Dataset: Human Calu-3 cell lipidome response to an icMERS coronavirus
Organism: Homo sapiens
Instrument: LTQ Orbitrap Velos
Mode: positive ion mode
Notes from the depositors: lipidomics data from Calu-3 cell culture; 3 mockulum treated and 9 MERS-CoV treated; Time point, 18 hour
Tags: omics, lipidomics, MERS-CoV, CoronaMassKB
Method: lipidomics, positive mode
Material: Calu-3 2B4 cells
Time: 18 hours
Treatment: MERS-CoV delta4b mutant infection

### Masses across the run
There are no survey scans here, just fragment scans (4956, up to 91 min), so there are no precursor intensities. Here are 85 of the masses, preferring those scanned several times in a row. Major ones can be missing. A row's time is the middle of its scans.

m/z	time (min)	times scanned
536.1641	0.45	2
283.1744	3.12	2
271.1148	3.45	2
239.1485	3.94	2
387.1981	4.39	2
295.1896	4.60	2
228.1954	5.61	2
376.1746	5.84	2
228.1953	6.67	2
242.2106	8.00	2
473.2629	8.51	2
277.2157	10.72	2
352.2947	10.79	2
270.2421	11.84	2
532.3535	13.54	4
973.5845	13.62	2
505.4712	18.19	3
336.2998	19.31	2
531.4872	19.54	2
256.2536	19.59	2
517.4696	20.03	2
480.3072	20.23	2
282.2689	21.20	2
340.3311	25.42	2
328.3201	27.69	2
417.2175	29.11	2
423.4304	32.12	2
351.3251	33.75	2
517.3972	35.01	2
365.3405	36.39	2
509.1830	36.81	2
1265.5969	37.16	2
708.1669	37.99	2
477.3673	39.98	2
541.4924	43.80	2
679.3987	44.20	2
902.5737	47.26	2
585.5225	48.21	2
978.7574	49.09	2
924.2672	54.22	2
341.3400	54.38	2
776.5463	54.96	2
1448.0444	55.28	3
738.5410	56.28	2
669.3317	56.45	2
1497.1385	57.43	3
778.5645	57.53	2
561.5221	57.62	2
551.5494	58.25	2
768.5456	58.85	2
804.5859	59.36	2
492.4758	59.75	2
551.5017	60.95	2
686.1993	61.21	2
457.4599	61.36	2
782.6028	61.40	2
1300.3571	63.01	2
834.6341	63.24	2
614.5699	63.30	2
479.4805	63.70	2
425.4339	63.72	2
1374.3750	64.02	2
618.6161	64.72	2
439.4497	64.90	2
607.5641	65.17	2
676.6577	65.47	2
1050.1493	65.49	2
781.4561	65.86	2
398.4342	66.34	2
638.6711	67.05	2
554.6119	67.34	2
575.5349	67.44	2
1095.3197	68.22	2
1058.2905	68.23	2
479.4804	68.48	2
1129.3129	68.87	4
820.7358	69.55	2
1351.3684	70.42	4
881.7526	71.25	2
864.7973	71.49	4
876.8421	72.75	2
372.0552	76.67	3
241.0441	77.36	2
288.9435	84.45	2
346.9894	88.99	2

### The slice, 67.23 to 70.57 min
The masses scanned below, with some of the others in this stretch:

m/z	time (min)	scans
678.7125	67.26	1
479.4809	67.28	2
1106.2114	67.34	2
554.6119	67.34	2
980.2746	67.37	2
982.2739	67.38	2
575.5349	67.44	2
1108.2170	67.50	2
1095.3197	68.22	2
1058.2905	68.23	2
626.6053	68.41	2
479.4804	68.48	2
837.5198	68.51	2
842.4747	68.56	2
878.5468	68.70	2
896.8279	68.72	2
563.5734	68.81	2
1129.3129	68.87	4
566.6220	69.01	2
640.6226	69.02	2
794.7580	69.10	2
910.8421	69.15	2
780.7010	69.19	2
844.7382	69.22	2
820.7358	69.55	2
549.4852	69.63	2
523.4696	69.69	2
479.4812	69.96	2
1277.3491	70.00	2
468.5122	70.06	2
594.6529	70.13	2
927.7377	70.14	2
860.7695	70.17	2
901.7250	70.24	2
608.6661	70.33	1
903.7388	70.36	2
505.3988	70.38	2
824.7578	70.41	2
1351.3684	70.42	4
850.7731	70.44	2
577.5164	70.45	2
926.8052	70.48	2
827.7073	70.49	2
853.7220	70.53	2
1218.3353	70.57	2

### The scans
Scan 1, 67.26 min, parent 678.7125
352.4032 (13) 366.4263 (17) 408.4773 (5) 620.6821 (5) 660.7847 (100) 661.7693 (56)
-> Reads as inorganic or metal-containing ion. (p = 0.80)

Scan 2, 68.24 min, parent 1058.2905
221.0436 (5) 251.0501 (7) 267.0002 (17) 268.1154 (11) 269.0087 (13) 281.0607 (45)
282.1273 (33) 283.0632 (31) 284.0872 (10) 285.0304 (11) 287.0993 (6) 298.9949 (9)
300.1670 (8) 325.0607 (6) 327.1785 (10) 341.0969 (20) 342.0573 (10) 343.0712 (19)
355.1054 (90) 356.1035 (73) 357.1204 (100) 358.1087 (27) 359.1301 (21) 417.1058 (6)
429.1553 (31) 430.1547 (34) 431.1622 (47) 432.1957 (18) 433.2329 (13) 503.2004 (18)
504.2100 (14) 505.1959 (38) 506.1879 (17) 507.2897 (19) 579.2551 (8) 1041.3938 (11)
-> Reads as siloxane background ion. A better scan would help confirm this. (p = 0.93)

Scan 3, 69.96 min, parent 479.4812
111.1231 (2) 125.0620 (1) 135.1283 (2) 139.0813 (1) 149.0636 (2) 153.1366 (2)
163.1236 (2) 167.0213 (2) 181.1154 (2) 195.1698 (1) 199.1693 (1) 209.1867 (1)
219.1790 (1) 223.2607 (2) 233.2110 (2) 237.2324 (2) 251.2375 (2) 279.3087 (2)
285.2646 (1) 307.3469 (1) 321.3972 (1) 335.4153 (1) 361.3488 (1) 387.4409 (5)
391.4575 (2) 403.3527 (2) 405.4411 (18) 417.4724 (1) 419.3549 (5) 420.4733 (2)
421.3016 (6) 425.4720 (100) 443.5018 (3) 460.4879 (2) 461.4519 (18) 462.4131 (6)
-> Best ion formula, uncertain: C32H63O2+. (p = 0.57).
Peaks: m/z 425.4720 C29H61O+ loss of C3H2O

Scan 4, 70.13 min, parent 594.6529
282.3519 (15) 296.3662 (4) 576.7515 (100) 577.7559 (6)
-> Best ion formula, uncertain: C40H84NO+.

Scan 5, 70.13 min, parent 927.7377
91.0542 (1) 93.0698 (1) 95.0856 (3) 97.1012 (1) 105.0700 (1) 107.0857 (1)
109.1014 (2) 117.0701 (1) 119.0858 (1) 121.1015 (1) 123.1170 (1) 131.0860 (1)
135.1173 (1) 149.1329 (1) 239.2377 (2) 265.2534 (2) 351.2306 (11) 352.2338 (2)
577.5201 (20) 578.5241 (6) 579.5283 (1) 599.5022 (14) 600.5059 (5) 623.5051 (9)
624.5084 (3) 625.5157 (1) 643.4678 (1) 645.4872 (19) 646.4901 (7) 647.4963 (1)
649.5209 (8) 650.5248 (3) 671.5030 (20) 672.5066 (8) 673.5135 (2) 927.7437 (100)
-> Best ion formula, uncertain: C59H100NaO6+.
Peaks: m/z 91.0542 C7H7+; m/z 93.0698 C7H9+; m/z 95.0856 C7H11+; m/z 97.1012 C7H13+; m/z 109.1014 C8H13+; m/z 119.0858 C9H11+; m/z 121.1015 C9H13+; m/z 123.1170 C9H15+; m/z 131.0860 C10H11+; m/z 135.1173 C10H15+; m/z 239.2377 C16H31O+; m/z 265.2534 C18H33O+; m/z 577.5201 C37H69O4+; m/z 623.5051 C41H67O4+; m/z 625.5157 C39H70NaO4+; m/z 649.5209 C43H69O4+; m/z 671.5030 C43H68NaO4+; m/z 927.7437 precursor

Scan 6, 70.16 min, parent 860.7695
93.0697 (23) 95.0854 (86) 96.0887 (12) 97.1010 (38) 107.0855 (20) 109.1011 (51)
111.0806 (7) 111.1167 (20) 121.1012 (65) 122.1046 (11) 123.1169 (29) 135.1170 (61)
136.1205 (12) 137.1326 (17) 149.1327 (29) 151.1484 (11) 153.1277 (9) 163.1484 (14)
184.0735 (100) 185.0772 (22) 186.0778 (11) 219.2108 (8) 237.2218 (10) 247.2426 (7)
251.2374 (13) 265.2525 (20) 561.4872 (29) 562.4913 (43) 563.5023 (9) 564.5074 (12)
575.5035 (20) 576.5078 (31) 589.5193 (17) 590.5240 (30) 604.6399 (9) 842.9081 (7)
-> Lipid: TG 51:3 (C54H98O6, [M+NH4]+). Only the total of carbons and double bonds is known.
Peaks: m/z 93.0697 C7H9+; m/z 95.0854 C7H11+; m/z 97.1010 C7H13+; m/z 107.0855 C8H11+; m/z 109.1011 C8H13+; m/z 111.0806 C7H11O+; m/z 111.1167 C8H15+; m/z 121.1012 C9H13+; m/z 123.1169 C9H15+; m/z 135.1170 C10H15+; m/z 137.1326 C10H17+; m/z 149.1327 C11H17+; m/z 151.1484 C11H19+; m/z 153.1277 C10H17O+; m/z 163.1484 C12H19+; m/z 219.2108 C16H27+; m/z 237.2218 C16H29O+; m/z 247.2426 C18H31+; m/z 251.2374 C17H31O+; m/z 265.2525 C18H33O+; m/z 561.4872 C36H65O4+; m/z 563.5023 C36H67O4+; m/z 575.5035 C37H67O4+; m/z 589.5193 C38H69O4+; m/z 604.6399 C41H82NO+

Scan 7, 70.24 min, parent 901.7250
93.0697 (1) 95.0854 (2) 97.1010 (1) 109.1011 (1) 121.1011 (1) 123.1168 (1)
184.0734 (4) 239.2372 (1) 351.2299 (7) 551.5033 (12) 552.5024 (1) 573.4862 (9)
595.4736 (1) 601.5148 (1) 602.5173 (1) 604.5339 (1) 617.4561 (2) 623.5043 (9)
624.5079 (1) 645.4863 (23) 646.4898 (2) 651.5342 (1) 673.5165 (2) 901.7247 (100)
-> Best ion formula, uncertain: C57H98NaO6+.
Peaks: m/z 95.0854 C7H11+; m/z 109.1011 C8H13+; m/z 239.2372 C16H31O+; m/z 351.2299 C22H32NaO2+; m/z 617.4561 C39H62NaO4+; m/z 645.4863 C41H66NaO4+; m/z 673.5165 C43H70NaO4+; m/z 901.7247 precursor

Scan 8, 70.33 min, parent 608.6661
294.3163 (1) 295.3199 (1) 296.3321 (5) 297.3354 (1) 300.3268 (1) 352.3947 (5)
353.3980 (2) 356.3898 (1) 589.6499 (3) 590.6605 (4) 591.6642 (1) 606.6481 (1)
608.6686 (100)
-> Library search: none. Tentative formulas, best first: C41H86NO+, score 0.48.

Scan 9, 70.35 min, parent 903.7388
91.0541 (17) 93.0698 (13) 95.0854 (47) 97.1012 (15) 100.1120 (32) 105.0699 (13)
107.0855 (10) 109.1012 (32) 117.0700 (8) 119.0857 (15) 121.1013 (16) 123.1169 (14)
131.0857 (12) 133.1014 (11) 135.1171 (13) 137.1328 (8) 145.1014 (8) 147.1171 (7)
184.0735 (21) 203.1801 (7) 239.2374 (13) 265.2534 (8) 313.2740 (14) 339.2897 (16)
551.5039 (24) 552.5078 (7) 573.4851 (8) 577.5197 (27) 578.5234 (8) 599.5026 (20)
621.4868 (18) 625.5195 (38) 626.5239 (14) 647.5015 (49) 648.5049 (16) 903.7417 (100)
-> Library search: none. No formula scored well. By mass alone: 147.1171 C11H15+, 145.1014 C11H13+, 137.1328 C10H17+, 135.1171 C10H15+, 133.1014 C10H13+, 131.0857 C10H11+, 123.1169 C9H15+, 121.1013 C9H13+, 119.0857 C9H11+, 117.0700 C9H9+, 109.1012 C8H13+, 107.0855 C8H11+, 105.0699 C8H9+, 100.1120 C6H14N+, 97.1012 C7H13+, 95.0854 C7H11+, 93.0698 C7H9+, 91.0541 C7H7+. Often a marker: 91.0541 (benzyl or tropylium); isomers are possible.

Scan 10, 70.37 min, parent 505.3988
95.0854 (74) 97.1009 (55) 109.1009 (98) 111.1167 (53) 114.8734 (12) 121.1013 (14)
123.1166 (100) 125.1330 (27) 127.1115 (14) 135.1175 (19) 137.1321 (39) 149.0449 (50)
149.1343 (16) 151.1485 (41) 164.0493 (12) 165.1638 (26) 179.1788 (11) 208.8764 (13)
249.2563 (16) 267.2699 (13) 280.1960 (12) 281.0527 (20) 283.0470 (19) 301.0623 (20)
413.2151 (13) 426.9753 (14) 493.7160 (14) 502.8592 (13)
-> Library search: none. Tentative formulas, best first: C30H53N2O4+, score 0.66; C28H58O5P+, score 0.13. The first would be C30H52N2O4 as [M+H]+. If C30H53N2O4+: fragments: 179.1788 C13H23+, 165.1638 C12H21+, 151.1485 C11H19+, 137.1321 C10H17+, 135.1175 C10H15+, 127.1115 C8H15O+, 125.1330 C9H17+, 123.1166 C9H15+, 121.1013 C9H13+, 111.1167 C8H15+, 109.1009 C8H13+, 97.1009 C7H13+, 95.0854 C7H11+.

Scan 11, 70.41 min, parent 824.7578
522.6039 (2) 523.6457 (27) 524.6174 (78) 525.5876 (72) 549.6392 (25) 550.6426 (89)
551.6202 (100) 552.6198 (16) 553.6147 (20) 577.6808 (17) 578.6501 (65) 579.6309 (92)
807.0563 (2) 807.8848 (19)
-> Best ion formula, uncertain: C51H100NO6+. The selected precursor is its M+2 isotope peak.

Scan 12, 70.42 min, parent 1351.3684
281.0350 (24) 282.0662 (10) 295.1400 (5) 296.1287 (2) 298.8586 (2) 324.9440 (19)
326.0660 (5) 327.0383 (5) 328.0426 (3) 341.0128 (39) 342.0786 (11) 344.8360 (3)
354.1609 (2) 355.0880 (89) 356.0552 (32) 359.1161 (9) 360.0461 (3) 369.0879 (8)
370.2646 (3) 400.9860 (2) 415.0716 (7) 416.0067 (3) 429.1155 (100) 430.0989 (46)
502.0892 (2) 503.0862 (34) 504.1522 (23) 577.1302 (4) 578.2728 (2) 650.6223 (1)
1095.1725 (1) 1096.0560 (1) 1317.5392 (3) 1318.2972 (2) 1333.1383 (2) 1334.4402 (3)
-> Reads as siloxane background ion. A better scan would help confirm this. (p = 0.93)

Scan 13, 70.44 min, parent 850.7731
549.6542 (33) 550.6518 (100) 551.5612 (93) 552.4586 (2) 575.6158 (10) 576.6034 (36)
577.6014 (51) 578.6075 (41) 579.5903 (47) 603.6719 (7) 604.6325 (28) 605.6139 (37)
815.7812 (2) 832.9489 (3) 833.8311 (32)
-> Best ion formula, uncertain: C53H102NO6+. The selected precursor is its M+2 isotope peak.

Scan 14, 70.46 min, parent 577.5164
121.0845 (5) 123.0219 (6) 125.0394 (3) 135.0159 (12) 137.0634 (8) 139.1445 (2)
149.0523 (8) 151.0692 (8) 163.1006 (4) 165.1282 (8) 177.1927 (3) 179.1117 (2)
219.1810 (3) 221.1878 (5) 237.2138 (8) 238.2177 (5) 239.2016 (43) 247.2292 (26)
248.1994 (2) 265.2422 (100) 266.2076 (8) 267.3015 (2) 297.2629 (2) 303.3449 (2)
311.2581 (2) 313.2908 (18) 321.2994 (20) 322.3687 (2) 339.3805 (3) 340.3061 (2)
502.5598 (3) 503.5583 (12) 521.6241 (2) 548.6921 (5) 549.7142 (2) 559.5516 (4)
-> Best ion formula, uncertain: C37H69O4+. A better scan would help confirm this.

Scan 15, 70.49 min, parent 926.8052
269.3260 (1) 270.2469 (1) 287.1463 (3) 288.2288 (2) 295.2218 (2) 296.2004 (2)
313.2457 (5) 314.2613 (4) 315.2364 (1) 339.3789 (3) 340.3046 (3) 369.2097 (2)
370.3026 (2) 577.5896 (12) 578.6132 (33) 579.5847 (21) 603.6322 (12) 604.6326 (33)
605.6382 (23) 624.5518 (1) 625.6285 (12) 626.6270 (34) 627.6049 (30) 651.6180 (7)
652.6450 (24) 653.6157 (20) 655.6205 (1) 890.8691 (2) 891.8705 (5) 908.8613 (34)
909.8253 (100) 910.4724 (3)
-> Composition C59H106NO6+; not identified further. The selected precursor is its M+2 isotope peak.

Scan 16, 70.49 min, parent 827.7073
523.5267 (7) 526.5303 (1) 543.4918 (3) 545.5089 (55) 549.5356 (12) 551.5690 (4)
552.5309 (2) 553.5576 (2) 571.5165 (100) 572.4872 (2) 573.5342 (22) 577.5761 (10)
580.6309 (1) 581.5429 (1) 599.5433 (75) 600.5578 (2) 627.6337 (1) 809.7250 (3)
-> Composition C51H96NaO6+; not identified further. A better scan would help confirm this.

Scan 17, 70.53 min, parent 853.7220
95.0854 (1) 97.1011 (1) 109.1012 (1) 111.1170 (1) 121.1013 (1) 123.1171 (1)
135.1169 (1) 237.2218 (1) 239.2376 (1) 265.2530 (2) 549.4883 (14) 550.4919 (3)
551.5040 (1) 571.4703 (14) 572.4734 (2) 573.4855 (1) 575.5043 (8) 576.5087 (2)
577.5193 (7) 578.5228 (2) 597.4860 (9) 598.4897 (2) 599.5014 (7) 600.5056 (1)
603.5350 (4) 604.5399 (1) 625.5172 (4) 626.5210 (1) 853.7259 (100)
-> Best ion formula, uncertain: C53H98NaO6+.
Peaks: m/z 95.0854 C7H11+; m/z 97.1011 C7H13+; m/z 109.1012 C8H13+; m/z 121.1013 C9H13+; m/z 123.1171 C9H15+; m/z 135.1169 C10H15+; m/z 237.2218 C16H29O+; m/z 239.2376 C16H31O+; m/z 265.2530 C18H33O+; m/z 575.5043 C37H67O4+; m/z 597.4860 C37H66NaO4+; m/z 625.5172 C39H70NaO4+; m/z 853.7259 precursor

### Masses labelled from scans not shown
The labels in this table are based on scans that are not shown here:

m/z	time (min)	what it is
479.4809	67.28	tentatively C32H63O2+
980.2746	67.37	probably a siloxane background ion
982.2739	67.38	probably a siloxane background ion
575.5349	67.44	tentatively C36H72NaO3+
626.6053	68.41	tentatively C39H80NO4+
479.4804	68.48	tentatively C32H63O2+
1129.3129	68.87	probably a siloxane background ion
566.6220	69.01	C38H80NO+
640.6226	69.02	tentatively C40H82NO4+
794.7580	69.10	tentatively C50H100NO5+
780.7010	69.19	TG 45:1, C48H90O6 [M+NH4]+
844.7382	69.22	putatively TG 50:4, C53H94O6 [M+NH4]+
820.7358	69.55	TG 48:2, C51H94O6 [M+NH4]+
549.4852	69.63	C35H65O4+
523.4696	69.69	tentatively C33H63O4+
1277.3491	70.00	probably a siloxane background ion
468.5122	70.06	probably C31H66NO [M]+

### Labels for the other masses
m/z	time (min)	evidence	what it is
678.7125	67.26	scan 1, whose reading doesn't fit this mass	unknown
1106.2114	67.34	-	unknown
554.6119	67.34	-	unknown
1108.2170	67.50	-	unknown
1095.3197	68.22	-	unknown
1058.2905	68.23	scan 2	probably a siloxane background ion
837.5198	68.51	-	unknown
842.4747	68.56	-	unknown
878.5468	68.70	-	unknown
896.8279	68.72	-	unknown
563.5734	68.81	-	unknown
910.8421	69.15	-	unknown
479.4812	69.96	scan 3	tentatively C32H63O2+
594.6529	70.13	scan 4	tentatively C40H84NO+
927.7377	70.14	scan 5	tentatively C59H100NaO6+
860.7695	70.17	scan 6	TG 51:3, C54H98O6 [M+NH4]+
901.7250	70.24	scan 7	tentatively C57H98NaO6+
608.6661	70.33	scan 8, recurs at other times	unknown (perhaps background, or a peak's tail)
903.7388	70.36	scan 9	unknown
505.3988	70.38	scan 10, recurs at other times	unknown (perhaps background, or a peak's tail)
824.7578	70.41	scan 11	perhaps an isotope peak of C51H100NO6+
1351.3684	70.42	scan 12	probably a siloxane background ion
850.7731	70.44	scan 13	perhaps an isotope peak of C53H102NO6+
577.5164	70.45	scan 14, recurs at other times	tentatively C37H69O4+ (perhaps background, or a peak's tail)
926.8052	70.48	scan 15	perhaps an isotope peak of C59H106NO6+
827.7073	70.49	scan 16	probably C51H96NaO6+
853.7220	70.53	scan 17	tentatively C53H98NaO6+
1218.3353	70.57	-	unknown